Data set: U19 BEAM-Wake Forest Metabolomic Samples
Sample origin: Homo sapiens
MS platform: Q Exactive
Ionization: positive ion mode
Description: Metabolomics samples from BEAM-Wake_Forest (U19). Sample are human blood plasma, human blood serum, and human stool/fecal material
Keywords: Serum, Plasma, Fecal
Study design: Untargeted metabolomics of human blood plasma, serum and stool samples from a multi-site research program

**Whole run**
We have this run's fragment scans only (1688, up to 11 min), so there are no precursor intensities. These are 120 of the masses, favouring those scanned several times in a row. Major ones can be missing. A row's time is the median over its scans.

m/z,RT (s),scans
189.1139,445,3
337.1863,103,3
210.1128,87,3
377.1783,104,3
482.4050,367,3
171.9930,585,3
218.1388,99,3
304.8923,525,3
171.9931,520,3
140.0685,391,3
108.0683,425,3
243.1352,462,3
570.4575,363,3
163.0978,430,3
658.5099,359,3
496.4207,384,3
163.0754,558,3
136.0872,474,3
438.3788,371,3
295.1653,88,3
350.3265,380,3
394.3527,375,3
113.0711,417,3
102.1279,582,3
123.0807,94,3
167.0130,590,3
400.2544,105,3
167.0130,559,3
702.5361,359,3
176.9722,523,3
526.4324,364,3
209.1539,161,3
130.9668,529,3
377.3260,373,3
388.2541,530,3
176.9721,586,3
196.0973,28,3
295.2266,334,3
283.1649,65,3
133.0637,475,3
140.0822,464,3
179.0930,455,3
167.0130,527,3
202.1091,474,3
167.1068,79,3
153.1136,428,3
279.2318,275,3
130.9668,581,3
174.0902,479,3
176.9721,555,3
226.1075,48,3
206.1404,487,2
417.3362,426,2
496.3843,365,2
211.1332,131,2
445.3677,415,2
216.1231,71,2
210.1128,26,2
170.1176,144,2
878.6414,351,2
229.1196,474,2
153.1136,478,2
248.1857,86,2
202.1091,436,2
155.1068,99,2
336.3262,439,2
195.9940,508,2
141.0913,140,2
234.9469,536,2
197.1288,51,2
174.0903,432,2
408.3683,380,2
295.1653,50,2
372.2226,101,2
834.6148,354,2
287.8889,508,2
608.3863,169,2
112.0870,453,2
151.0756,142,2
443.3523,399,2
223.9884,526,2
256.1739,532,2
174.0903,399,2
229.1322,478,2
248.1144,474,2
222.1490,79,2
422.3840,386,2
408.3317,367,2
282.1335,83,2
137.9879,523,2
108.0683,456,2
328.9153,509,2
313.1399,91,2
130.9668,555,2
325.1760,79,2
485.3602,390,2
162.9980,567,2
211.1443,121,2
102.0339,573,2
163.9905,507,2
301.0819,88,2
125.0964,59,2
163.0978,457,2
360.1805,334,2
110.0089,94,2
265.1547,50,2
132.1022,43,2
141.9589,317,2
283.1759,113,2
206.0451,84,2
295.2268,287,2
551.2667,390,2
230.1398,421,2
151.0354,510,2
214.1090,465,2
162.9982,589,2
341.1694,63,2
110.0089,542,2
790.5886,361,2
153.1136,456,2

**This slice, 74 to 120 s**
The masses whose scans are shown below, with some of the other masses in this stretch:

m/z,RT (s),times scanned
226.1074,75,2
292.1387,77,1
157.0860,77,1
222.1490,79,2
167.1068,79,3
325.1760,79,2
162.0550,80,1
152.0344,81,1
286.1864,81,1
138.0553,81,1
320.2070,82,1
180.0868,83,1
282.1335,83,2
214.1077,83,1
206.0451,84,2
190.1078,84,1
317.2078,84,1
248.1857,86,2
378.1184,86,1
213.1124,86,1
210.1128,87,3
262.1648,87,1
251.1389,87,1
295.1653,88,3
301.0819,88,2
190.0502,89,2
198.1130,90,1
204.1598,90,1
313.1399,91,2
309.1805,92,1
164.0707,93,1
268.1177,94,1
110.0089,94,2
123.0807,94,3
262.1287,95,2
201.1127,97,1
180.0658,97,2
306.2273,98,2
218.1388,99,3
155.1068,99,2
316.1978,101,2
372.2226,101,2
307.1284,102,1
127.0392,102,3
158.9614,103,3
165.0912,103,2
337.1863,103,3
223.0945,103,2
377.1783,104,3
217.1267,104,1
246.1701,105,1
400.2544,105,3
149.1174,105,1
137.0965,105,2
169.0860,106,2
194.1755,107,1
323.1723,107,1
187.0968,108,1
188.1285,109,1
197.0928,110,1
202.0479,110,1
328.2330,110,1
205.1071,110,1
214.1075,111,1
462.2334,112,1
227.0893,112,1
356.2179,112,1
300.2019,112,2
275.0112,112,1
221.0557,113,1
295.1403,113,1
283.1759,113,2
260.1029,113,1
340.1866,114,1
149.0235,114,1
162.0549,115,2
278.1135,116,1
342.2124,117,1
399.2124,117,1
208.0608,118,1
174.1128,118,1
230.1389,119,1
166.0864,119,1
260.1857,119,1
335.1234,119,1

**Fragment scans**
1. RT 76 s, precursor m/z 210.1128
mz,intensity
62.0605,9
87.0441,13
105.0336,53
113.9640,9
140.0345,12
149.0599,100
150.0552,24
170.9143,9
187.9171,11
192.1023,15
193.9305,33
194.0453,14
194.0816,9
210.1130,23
Tentative composition C11H16NO3+.
Peak assignments:
- 210.1130 C11H16NO3+ (precursor)
- 194.0816 C10H12NO3+ (loss of CH4)
- 192.1023 C11H14NO2+ (loss of H2O)
- 150.0552 C8H8NO2+ (loss of C3H8O)
- 149.0599 C9H9O2+ (loss of C2H7NO)
- 140.0345 C6H6NO3+ (loss of C5H10)
- 105.0336 C7H5O+
- 87.0441 C4H7O2+
- 62.0605 C2H8NO+
Structure candidates for C11H15NO3 [M+H]+, most likely first:
- N,N-bis(2-hydroxyethyl)benzamide, O=C(c1ccccc1)N(CCO)CCO 26%
- none of these 74%

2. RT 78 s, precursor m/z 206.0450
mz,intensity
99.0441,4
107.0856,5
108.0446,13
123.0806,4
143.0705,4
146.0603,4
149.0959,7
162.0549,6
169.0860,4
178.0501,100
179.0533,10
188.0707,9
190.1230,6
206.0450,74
[M+H]+ of C10H7NO4; best candidate, uncertain: xanthurenic acid, O=C(O)c1cc(O)c2cccc(O)c2n1.
Peak assignments:
- 206.0450 C10H8NO4+ (precursor)
- 178.0501 C9H8NO3+ (loss of CO)
- 162.0549 C9H8NO2+ (loss of CO2)
- 108.0446 C6H6NO+ (loss of C4H2O3)
Structure candidates for C10H7NO4 [M+H]+, most likely first:
- xanthurenic acid, O=C(O)c1cc(O)c2cccc(O)c2n1 58%
- none of these 42%

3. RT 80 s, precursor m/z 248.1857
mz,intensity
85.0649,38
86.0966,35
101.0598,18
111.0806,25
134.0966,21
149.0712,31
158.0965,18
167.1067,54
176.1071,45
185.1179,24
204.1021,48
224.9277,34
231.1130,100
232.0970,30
Tentative composition C12H26NO4+. This scan alone may not settle the call. Some main peaks are unassigned, so the spectrum may be mixed.

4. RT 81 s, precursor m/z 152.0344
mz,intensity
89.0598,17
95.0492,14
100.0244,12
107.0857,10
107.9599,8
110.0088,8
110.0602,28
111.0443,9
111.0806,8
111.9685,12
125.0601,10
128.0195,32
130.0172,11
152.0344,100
Fragments with one fitting formula: 89.0598 C4H9O2+. No formula scored well. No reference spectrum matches.

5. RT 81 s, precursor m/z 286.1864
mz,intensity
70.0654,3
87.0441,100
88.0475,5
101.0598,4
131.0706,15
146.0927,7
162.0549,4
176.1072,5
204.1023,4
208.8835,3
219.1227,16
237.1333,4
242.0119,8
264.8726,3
Tentative composition C11H28NO7+.
Peak assignments:
- 237.1333 C10H21O6+
- 219.1227 C10H19O5+
- 131.0706 C6H11O3+
- 101.0598 C5H9O2+
- 87.0441 C4H7O2+
Structure candidates for C11H24O7 [M+NH4]+, most likely first:
- COC(O)COCCOCCOCCOCCO 15%
- none of these 85%

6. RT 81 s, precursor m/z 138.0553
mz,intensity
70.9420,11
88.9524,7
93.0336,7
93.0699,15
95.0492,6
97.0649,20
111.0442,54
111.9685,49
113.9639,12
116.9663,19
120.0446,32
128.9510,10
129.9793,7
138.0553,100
Tentative composition C7H8NO2+.

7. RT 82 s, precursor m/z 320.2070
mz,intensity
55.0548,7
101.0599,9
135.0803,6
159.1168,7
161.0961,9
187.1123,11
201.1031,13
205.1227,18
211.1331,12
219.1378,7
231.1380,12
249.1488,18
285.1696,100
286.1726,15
Likely formula C15H26O6 ([M+NH4]+, ion C15H30NO6+).
Peak assignments:
- 285.1696 C15H25O5+ (loss of H2O + NH3)
- 249.1488 C15H21O3+
- 231.1380 C15H19O2+
- 219.1378 C14H19O2+
- 211.1331 C12H19O3+
- 205.1227 C13H17O2+
- 187.1123 C13H15O+
- 161.0961 C11H13O+
- 159.1168 C12H15+
- 135.0803 C9H11O+
- 101.0599 C5H9O2+
- 55.0548 C4H7+

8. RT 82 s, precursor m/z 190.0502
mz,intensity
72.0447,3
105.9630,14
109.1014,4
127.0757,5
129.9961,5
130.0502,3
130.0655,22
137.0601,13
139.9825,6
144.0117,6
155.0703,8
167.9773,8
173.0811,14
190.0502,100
The ion is C10H8NO3+. This scan alone may not settle the call.

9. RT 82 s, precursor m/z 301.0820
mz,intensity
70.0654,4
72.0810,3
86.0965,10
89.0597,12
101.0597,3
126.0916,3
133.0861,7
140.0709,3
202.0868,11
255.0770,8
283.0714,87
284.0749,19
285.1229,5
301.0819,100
Likely formula C15H12N2O5 ([M+H]+, ion C15H13N2O5+).
Peak assignments:
- 301.0819 C15H13N2O5+ (precursor)
- 283.0714 C15H11N2O4+ (loss of H2O)
- 255.0770 C14H11N2O3+ (loss of CH2O2)
- 202.0868 C12H12NO2+ (loss of C3HNO3)
Structure candidates for C15H12N2O5 [M+H]+, most likely first:
- CN(C)c1ccc2nc3c(C(=O)O)cc(=O)c(O)c-3oc2c1 43%
- none of these 57%

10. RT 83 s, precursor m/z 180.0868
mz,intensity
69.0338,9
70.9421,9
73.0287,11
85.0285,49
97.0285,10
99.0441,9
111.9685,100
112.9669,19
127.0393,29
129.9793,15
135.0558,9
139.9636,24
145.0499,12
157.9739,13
Likely formula C6H10O5 ([M+NH4]+, ion C6H14NO5+). Some main peaks are unassigned, so the spectrum may be mixed.

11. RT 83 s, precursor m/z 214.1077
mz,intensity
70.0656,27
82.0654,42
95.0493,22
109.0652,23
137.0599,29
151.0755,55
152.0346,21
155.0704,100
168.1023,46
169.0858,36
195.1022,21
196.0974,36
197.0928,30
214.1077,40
The ion is C10H16NO4+.
Peak assignments:
- 214.1077 C10H16NO4+ (precursor)
- 196.0974 C10H14NO3+ (loss of H2O)
- 169.0858 C9H13O3+ (loss of CH3NO)
- 168.1023 C9H14NO2+ (loss of CH2O2)
- 155.0704 C8H11O3+ (loss of C2H5NO)
- 152.0346 C7H6NO3+
- 151.0755 C9H11O2+ (loss of CH5NO2)
- 137.0599 C8H9O2+ (loss of C2H7NO2)
- 109.0652 C7H9O+
- 95.0493 C6H7O+
- 82.0654 C5H8N+
- 70.0656 C4H8N+

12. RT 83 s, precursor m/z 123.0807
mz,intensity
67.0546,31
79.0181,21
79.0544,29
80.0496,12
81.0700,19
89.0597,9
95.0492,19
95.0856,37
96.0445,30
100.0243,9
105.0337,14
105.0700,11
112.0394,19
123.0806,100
Likely formula C8H10O ([M+H]+, ion C8H11O+).
Peak assignments:
- 123.0806 C8H11O+ (precursor)
- 105.0700 C8H9+ (loss of H2O)
- 95.0856 C7H11+ (loss of CO)
- 95.0492 C6H7O+ (loss of C2H4)
- 81.0700 C6H9+ (loss of C2H2O)
- 79.0544 C6H7+ (loss of C2H4O)
- 79.0181 C5H3O+ (loss of C3H8)
- 67.0546 C5H7+ (loss of C3H4O)
Structure candidates for C8H10O [M+H]+, most likely first:
- 1-Phenylethanol, CC(O)c1ccccc1 12%
- 2-Phenylethanol, OCCc1ccccc1 5%
- 2-Methylbenzyl alcohol, Cc1ccccc1CO 5%
- none of these 78%

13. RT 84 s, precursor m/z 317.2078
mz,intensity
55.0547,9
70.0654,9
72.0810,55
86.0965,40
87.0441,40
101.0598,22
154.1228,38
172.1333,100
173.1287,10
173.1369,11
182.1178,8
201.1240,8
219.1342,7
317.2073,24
Likely formula C15H28N2O5 ([M+H]+, ion C15H29N2O5+). Likely class: Carboxylic acids and derivatives.
Peak assignments:
- 317.2073 C15H29N2O5+ (precursor)
- 219.1342 C9H19N2O4+ (loss of C6H10O)
- 201.1240 C9H17N2O3+
- 182.1178 C10H16NO2+
- 173.1287 C8H17N2O2+
- 172.1333 C9H18NO2+
- 154.1228 C9H16NO+
- 101.0598 C5H9O2+
- 87.0441 C4H7O2+
- 86.0965 C5H12N+
- 72.0810 C4H10N+
- 70.0654 C4H8N+
- 55.0547 C4H7+
Structure candidates for C15H28N2O5 [M+H]+, most likely first:
- CCC(O)CC(=O)NC(C(=O)NC(C(=O)O)C(C)C)C(C)C (in silico) 12%
- none of these 88%

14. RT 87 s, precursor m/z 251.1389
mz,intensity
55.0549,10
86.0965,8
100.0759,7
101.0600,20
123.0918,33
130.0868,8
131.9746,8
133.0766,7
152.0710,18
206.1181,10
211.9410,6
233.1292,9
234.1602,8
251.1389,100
Likely formula C13H18N2O3 ([M+H]+, ion C13H19N2O3+).
Peak assignments:
- 251.1389 C13H19N2O3+ (precursor)
- 233.1292 C13H17N2O2+ (loss of H2O)
- 206.1181 C12H16NO2+ (loss of CH3NO)
- 152.0710 C8H10NO2+ (loss of C5H9NO)
- 133.0766 C8H9N2+
- 130.0868 C6H12NO2+
- 123.0918 C7H11N2+
- 101.0600 C5H9O2+
- 100.0759 C5H10NO+
- 86.0965 C5H12N+
- 55.0549 C4H7+

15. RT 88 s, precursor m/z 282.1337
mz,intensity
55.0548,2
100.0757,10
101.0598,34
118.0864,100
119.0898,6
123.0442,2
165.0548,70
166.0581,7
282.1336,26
Tentative composition C14H20NO5+.
Peak assignments:
- 282.1336 C14H20NO5+ (precursor)
- 165.0548 C9H9O3+
- 118.0864 C5H12NO2+
- 101.0598 C5H9O2+
- 100.0757 C5H10NO+

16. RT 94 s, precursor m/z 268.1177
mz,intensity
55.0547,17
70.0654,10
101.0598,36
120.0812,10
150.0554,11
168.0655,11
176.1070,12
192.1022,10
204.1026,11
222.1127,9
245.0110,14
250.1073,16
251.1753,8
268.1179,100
Likely formula C13H17NO5 ([M+H]+, ion C13H18NO5+).
Peak assignments:
- 268.1179 C13H18NO5+ (precursor)
- 250.1073 C13H16NO4+ (loss of H2O)
- 222.1127 C12H16NO3+ (loss of CH2O2)
- 204.1026 C12H14NO2+ (loss of CH2O2 + H2O)
- 192.1022 C11H14NO2+ (loss of C2H4O3)
- 176.1070 C11H14NO+ (loss of C2H4O4)
- 168.0655 C8H10NO3+
- 150.0554 C8H8NO2+
- 120.0812 C8H10N+
- 101.0598 C5H9O2+
- 70.0654 C4H8N+
- 55.0547 C4H7+

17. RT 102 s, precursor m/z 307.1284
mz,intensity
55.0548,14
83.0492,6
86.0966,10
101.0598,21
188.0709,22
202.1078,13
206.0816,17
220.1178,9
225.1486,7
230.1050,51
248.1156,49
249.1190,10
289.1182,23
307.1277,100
Formula C15H18N2O5 ([M+H]+), rings plus double bonds: 8. No structure assigned.
Peak assignments:
- 307.1277 C15H19N2O5+ (precursor)
- 289.1182 C15H17N2O4+ (loss of H2O)
- 248.1156 C13H16N2O3+•
- 230.1050 C13H14N2O2+•
- 206.0816 C11H12NO3+
- 202.1078 C9H16NO4+
- 188.0709 C11H10NO2+
- 101.0598 C5H9O2+
- 86.0966 C5H12N+
- 83.0492 C5H7O+
- 55.0548 C4H7+

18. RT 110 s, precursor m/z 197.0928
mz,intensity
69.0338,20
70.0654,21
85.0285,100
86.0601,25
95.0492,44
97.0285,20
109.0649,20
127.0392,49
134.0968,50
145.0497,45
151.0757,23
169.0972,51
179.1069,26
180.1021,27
Losses from the precursor: CO to 169.0972. Fragments with one fitting formula: 169.0972 C8H13N2O2+, 151.0757 C9H11O2+, 134.0968 C9H12N+, 127.0392 C6H7O3+, 109.0649 C7H9O+, 97.0285 C5H5O2+, 95.0492 C6H7O+, 86.0601 C4H8NO+, 85.0285 C4H5O2+, 70.0654 C4H8N+, 69.0338 C4H5O+. No formula scored well. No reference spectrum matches.

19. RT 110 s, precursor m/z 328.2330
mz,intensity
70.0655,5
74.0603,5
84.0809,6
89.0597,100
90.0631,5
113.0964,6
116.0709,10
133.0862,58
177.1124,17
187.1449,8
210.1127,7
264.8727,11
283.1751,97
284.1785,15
Tentative composition C14H34NO7+.
Peak assignments:
- 283.1751 C12H27O7+ (loss of C2H7N)
- 177.1124 C8H17O4+
- 133.0862 C6H13O3+
- 113.0964 C7H13O+
- 89.0597 C4H9O2+
Structure candidates for C14H30O7 [M+NH4]+, most likely first:
- CCOCCOCCOCCOCCOCCOCCO 38%
- none of these 62%

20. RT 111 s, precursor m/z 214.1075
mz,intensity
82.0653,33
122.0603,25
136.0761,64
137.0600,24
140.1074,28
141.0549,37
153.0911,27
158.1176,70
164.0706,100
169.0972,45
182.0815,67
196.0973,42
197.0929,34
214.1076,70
The ion is C10H16NO4+.
Peak assignments:
- 214.1076 C10H16NO4+ (precursor)
- 196.0973 C10H14NO3+ (loss of H2O)
- 182.0815 C9H12NO3+ (loss of CH4O)
- 164.0706 C9H10NO2+
- 158.1176 C8H16NO2+ (loss of C2O2)
- 153.0911 C9H13O2+ (loss of CH3NO2)
- 141.0549 C7H9O3+ (loss of C3H7NO)
- 140.1074 C8H14NO+ (loss of C2H2O3)
- 137.0600 C8H9O2+ (loss of C2H7NO2)
- 136.0761 C8H10NO+ (loss of C2H6O3)
- 122.0603 C7H8NO+ (loss of C3H8O3)
- 82.0653 C5H8N+

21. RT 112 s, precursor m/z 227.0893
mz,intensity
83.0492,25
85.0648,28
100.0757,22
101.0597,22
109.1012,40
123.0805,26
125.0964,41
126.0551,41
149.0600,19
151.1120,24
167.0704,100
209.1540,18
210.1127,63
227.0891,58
Fragments with one fitting formula: 125.0964 C8H13O+, 101.0597 C5H9O2+, 85.0648 C5H9O+, 83.0492 C5H7O+. No formula scored well. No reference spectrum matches.

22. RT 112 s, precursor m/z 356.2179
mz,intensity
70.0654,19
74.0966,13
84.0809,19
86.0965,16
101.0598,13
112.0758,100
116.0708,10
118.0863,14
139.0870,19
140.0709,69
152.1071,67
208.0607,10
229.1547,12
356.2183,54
Likely formula C17H29N3O5 ([M+H]+, ion C17H30N3O5+).
Peak assignments:
- 356.2183 C17H30N3O5+ (precursor)
- 229.1547 C11H21N2O3+
- 152.1071 C9H14NO+
- 140.0709 C7H10NO2+
- 139.0870 C7H11N2O+
- 118.0863 C5H12NO2+
- 116.0708 C5H10NO2+
- 112.0758 C6H10NO+
- 101.0598 C5H9O2+
- 86.0965 C5H12N+
- 84.0809 C5H10N+
- 74.0966 C4H12N+
- 70.0654 C4H8N+

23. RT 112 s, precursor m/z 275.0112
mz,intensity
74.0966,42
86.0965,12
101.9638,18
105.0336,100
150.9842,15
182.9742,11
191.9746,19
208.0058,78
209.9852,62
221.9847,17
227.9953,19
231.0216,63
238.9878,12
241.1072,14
Losses from the precursor: CO2 to 231.0216. Fragments with one fitting formula: 74.0966 C4H12N+. No formula scored well. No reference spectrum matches.

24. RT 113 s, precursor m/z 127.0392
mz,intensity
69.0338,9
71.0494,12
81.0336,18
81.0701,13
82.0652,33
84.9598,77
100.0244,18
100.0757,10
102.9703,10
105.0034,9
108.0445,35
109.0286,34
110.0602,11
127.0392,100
The ion is C6H7O3+. Some main peaks are unassigned, so the spectrum may be mixed.

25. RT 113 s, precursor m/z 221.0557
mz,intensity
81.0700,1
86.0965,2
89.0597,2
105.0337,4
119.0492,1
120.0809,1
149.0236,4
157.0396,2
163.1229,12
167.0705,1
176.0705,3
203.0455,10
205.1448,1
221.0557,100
Tentative composition C10H9N2O4+.
Peak assignments:
- 221.0557 C10H9N2O4+ (precursor)
- 203.0455 C10H7N2O3+ (loss of H2O)
- 157.0396 C9H5N2O+ (loss of CH2O2 + H2O)
- 149.0236 C8H5O3+ (loss of C2H4N2O)
- 119.0492 C8H7O+
- 105.0337 C7H5O+
Structure candidates for C10H8N2O4 [M+H]+, most likely first:
- Orelline, O=c1cc[nH]c(-c2[nH]ccc(=O)c2O)c1O 7%
- O=c1cc[nH]c(-c2c(O)c(=O)ccn2O)c1 (in silico) 5%
- none of these 88%

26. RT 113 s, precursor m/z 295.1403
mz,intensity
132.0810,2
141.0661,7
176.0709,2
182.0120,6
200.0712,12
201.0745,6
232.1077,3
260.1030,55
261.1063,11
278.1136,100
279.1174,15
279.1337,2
Likely formula C13H15N3O4 ([M+NH4]+, ion C13H19N4O4+).
Peak assignments:
- 278.1136 C13H16N3O4+ (loss of NH3)
- 260.1030 C13H14N3O3+ (loss of H2O + NH3)
- 200.0712 C12H10NO2+
- 141.0661 C6H9N2O2+

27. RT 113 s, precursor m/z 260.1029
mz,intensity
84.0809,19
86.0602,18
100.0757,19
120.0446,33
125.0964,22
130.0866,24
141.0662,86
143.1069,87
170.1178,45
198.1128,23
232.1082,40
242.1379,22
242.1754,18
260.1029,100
Tentative composition C13H14N3O3+. This ion alone may not settle the call.

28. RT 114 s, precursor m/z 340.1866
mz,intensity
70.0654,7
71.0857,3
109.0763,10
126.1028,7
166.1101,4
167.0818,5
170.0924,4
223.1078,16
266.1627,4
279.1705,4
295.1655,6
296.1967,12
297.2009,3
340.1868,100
Tentative composition C16H26N3O5+.
Peak assignments:
- 340.1868 C16H26N3O5+ (precursor)
- 296.1967 C15H26N3O3+ (loss of CO2)
- 295.1655 C15H23N2O4+ (loss of CH3NO)
- 279.1705 C15H23N2O3+ (loss of CH3NO2)
- 266.1627 C14H22N2O3+•
- 223.1078 C11H15N2O3+
- 170.0924 C7H12N3O2+
- 167.0818 C8H11N2O2+
- 166.1101 C9H14N2O+•
- 126.1028 C6H12N3+
- 109.0763 C6H9N2+
- 71.0857 C5H11+
- 70.0654 C4H8N+

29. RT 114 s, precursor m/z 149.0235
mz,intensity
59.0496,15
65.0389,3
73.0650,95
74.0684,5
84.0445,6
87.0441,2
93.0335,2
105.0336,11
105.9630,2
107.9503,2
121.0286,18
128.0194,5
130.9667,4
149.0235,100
The ion is C8H5O3+. This scan alone may not settle the call.

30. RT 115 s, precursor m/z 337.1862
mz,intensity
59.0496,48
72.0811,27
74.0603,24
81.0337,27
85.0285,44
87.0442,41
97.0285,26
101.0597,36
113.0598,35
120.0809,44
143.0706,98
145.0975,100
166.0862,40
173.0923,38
Fragments with one fitting formula: 173.0923 C7H13N2O3+, 145.0975 C6H13N2O2+, 143.0706 C7H11O3+, 120.0809 C8H10N+, 113.0598 C6H9O2+, 101.0597 C5H9O2+, 97.0285 C5H5O2+, 87.0442 C4H7O2+, 85.0285 C4H5O2+, 81.0337 C5H5O+, 74.0603 C3H8NO+, 72.0811 C4H10N+, 59.0496 C3H7O+. No formula scored well. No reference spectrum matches.

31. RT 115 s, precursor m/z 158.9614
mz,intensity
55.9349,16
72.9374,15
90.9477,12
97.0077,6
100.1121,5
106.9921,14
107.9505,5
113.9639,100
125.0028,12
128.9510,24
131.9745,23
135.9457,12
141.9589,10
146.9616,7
Reads as salt cluster ion.

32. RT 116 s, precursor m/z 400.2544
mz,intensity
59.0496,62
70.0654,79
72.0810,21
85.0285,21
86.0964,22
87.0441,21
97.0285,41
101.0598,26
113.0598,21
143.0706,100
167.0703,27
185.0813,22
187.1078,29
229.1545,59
Tentative composition C17H38NO9+.
Peak assignments:
- 185.0813 C9H13O4+
- 167.0703 C9H11O3+
- 143.0706 C7H11O3+
- 113.0598 C6H9O2+
- 101.0598 C5H9O2+
- 97.0285 C5H5O2+
- 87.0441 C4H7O2+
- 85.0285 C4H5O2+
- 59.0496 C3H7O+

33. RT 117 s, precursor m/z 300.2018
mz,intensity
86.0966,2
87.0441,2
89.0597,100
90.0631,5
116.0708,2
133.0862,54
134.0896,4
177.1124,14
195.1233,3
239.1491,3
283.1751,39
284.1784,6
Likely Hexaethylene glycol, OCCOCCOCCOCCOCCOCCO (C12H26O7, [M+NH4]+). Likely class: Organooxygen compounds.
Peak assignments:
- 283.1751 C12H27O7+ (loss of NH3)
- 133.0862 C6H13O3+ (*CCOCCOCCO)
- 89.0597 C4H9O2+ (*CCOCCO)
Structure candidates for C12H26O7 [M+NH4]+, most likely first:
- Hexaethylene glycol, OCCOCCOCCOCCOCCOCCO 71%
- none of these 29%

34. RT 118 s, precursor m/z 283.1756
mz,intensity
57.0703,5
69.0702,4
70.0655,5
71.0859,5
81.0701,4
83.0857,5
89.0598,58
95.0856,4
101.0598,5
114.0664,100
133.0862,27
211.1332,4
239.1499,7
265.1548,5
Tentative composition C12H27O7+.

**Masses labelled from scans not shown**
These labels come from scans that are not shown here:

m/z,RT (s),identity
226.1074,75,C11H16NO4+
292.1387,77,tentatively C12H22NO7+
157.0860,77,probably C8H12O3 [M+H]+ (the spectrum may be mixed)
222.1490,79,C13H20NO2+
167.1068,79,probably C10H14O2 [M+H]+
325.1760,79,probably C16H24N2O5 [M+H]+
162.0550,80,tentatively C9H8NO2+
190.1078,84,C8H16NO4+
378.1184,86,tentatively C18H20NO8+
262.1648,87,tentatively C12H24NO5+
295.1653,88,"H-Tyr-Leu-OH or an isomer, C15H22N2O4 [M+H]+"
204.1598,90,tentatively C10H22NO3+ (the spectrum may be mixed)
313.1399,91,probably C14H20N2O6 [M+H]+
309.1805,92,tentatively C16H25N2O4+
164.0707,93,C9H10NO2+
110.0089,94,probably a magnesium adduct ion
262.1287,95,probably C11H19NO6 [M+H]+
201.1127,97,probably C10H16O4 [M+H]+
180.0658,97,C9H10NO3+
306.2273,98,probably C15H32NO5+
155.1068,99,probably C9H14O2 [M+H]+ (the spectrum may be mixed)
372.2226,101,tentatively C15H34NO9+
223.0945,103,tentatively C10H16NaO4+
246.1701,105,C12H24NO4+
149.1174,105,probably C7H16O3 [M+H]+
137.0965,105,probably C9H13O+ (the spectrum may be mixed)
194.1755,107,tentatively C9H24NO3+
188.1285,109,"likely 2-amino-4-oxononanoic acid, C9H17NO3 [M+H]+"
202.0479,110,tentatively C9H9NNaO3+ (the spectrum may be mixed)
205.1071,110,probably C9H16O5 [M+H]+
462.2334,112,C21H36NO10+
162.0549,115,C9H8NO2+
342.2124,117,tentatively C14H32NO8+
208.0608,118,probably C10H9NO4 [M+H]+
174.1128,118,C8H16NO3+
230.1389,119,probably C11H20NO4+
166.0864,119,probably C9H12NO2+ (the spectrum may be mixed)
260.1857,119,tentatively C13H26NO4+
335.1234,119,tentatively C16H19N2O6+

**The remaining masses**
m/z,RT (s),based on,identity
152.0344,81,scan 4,not assigned
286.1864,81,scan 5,tentatively C11H28NO7+
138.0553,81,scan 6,tentatively C7H8NO2+
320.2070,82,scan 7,probably C15H26O6 [M+NH4]+
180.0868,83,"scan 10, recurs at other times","probably C6H10O5 [M+NH4]+ (the spectrum may be mixed) (perhaps background, or a peak's tail)"
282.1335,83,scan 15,tentatively C14H20NO5+
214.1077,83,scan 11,C10H16NO4+
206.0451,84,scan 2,"tentatively xanthurenic acid, C10H7NO4 [M+H]+"
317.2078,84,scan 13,probably C15H28N2O5 [M+H]+
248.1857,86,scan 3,tentatively C12H26NO4+ (the spectrum may be mixed)
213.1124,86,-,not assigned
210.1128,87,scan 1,tentatively C11H16NO3+
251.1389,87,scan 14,probably C13H18N2O3 [M+H]+
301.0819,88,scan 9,probably C15H12N2O5 [M+H]+
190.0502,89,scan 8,probably C10H8NO3+
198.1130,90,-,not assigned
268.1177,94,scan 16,probably C13H17NO5 [M+H]+
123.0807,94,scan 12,probably C8H10O [M+H]+
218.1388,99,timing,probably [M+NH4]+ of the molecule that gives 201.1127 (C10H16O4)
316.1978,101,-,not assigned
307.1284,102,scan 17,probably C15H18N2O5 [M+H]+
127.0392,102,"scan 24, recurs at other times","probably C6H7O3+ (the spectrum may be mixed) (perhaps background, or a peak's tail)"
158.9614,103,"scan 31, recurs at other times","probably a salt cluster ion (perhaps background, or a peak's tail)"
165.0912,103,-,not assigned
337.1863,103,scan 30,not assigned
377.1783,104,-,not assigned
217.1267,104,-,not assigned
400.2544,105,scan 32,tentatively C17H38NO9+
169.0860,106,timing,probably [M+H-2H2O]+ of the molecule that gives 205.1071 (C9H16O5)
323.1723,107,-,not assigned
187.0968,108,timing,probably [M+H-H2O]+ of the molecule that gives 205.1071 (C9H16O5)
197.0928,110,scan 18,not assigned
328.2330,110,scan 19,tentatively C14H34NO7+
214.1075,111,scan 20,C10H16NO4+
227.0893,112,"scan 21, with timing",probably [M+Na]+ of the molecule that gives 205.1071 (C9H16O5)
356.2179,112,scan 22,probably C17H29N3O5 [M+H]+
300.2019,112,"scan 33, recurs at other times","likely Hexaethylene glycol, C12H26O7 [M+NH4]+, usually a lab contaminant (perhaps background, or a peak's tail)"
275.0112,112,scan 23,not assigned
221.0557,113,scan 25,tentatively C10H9N2O4+
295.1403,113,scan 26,probably C13H15N3O4 [M+NH4]+
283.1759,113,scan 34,tentatively C12H27O7+
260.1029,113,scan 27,tentatively C13H14N3O3+
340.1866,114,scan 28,tentatively C16H26N3O5+
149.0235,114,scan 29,probably C8H5O3+
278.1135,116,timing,probably [M+H]+ of the molecule that gives 295.1403 (C13H15N3O4)
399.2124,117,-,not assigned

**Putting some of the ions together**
- At 97 s, 2 masses probably come from one molecule, C10H16O4: 201.1127 [M+H]+ and 218.1388 [M+NH4]+.
- At 110 s, 4 masses probably come from one molecule, C9H16O5: 205.1071 [M+H]+, 227.0893 [M+Na]+, 187.0968 [M+H-H2O]+ and 169.0860 [M+H-2H2O]+.
- At 113 s, 2 masses probably come from one molecule, C13H15N3O4: 295.1403 [M+NH4]+ and 278.1135 [M+H]+.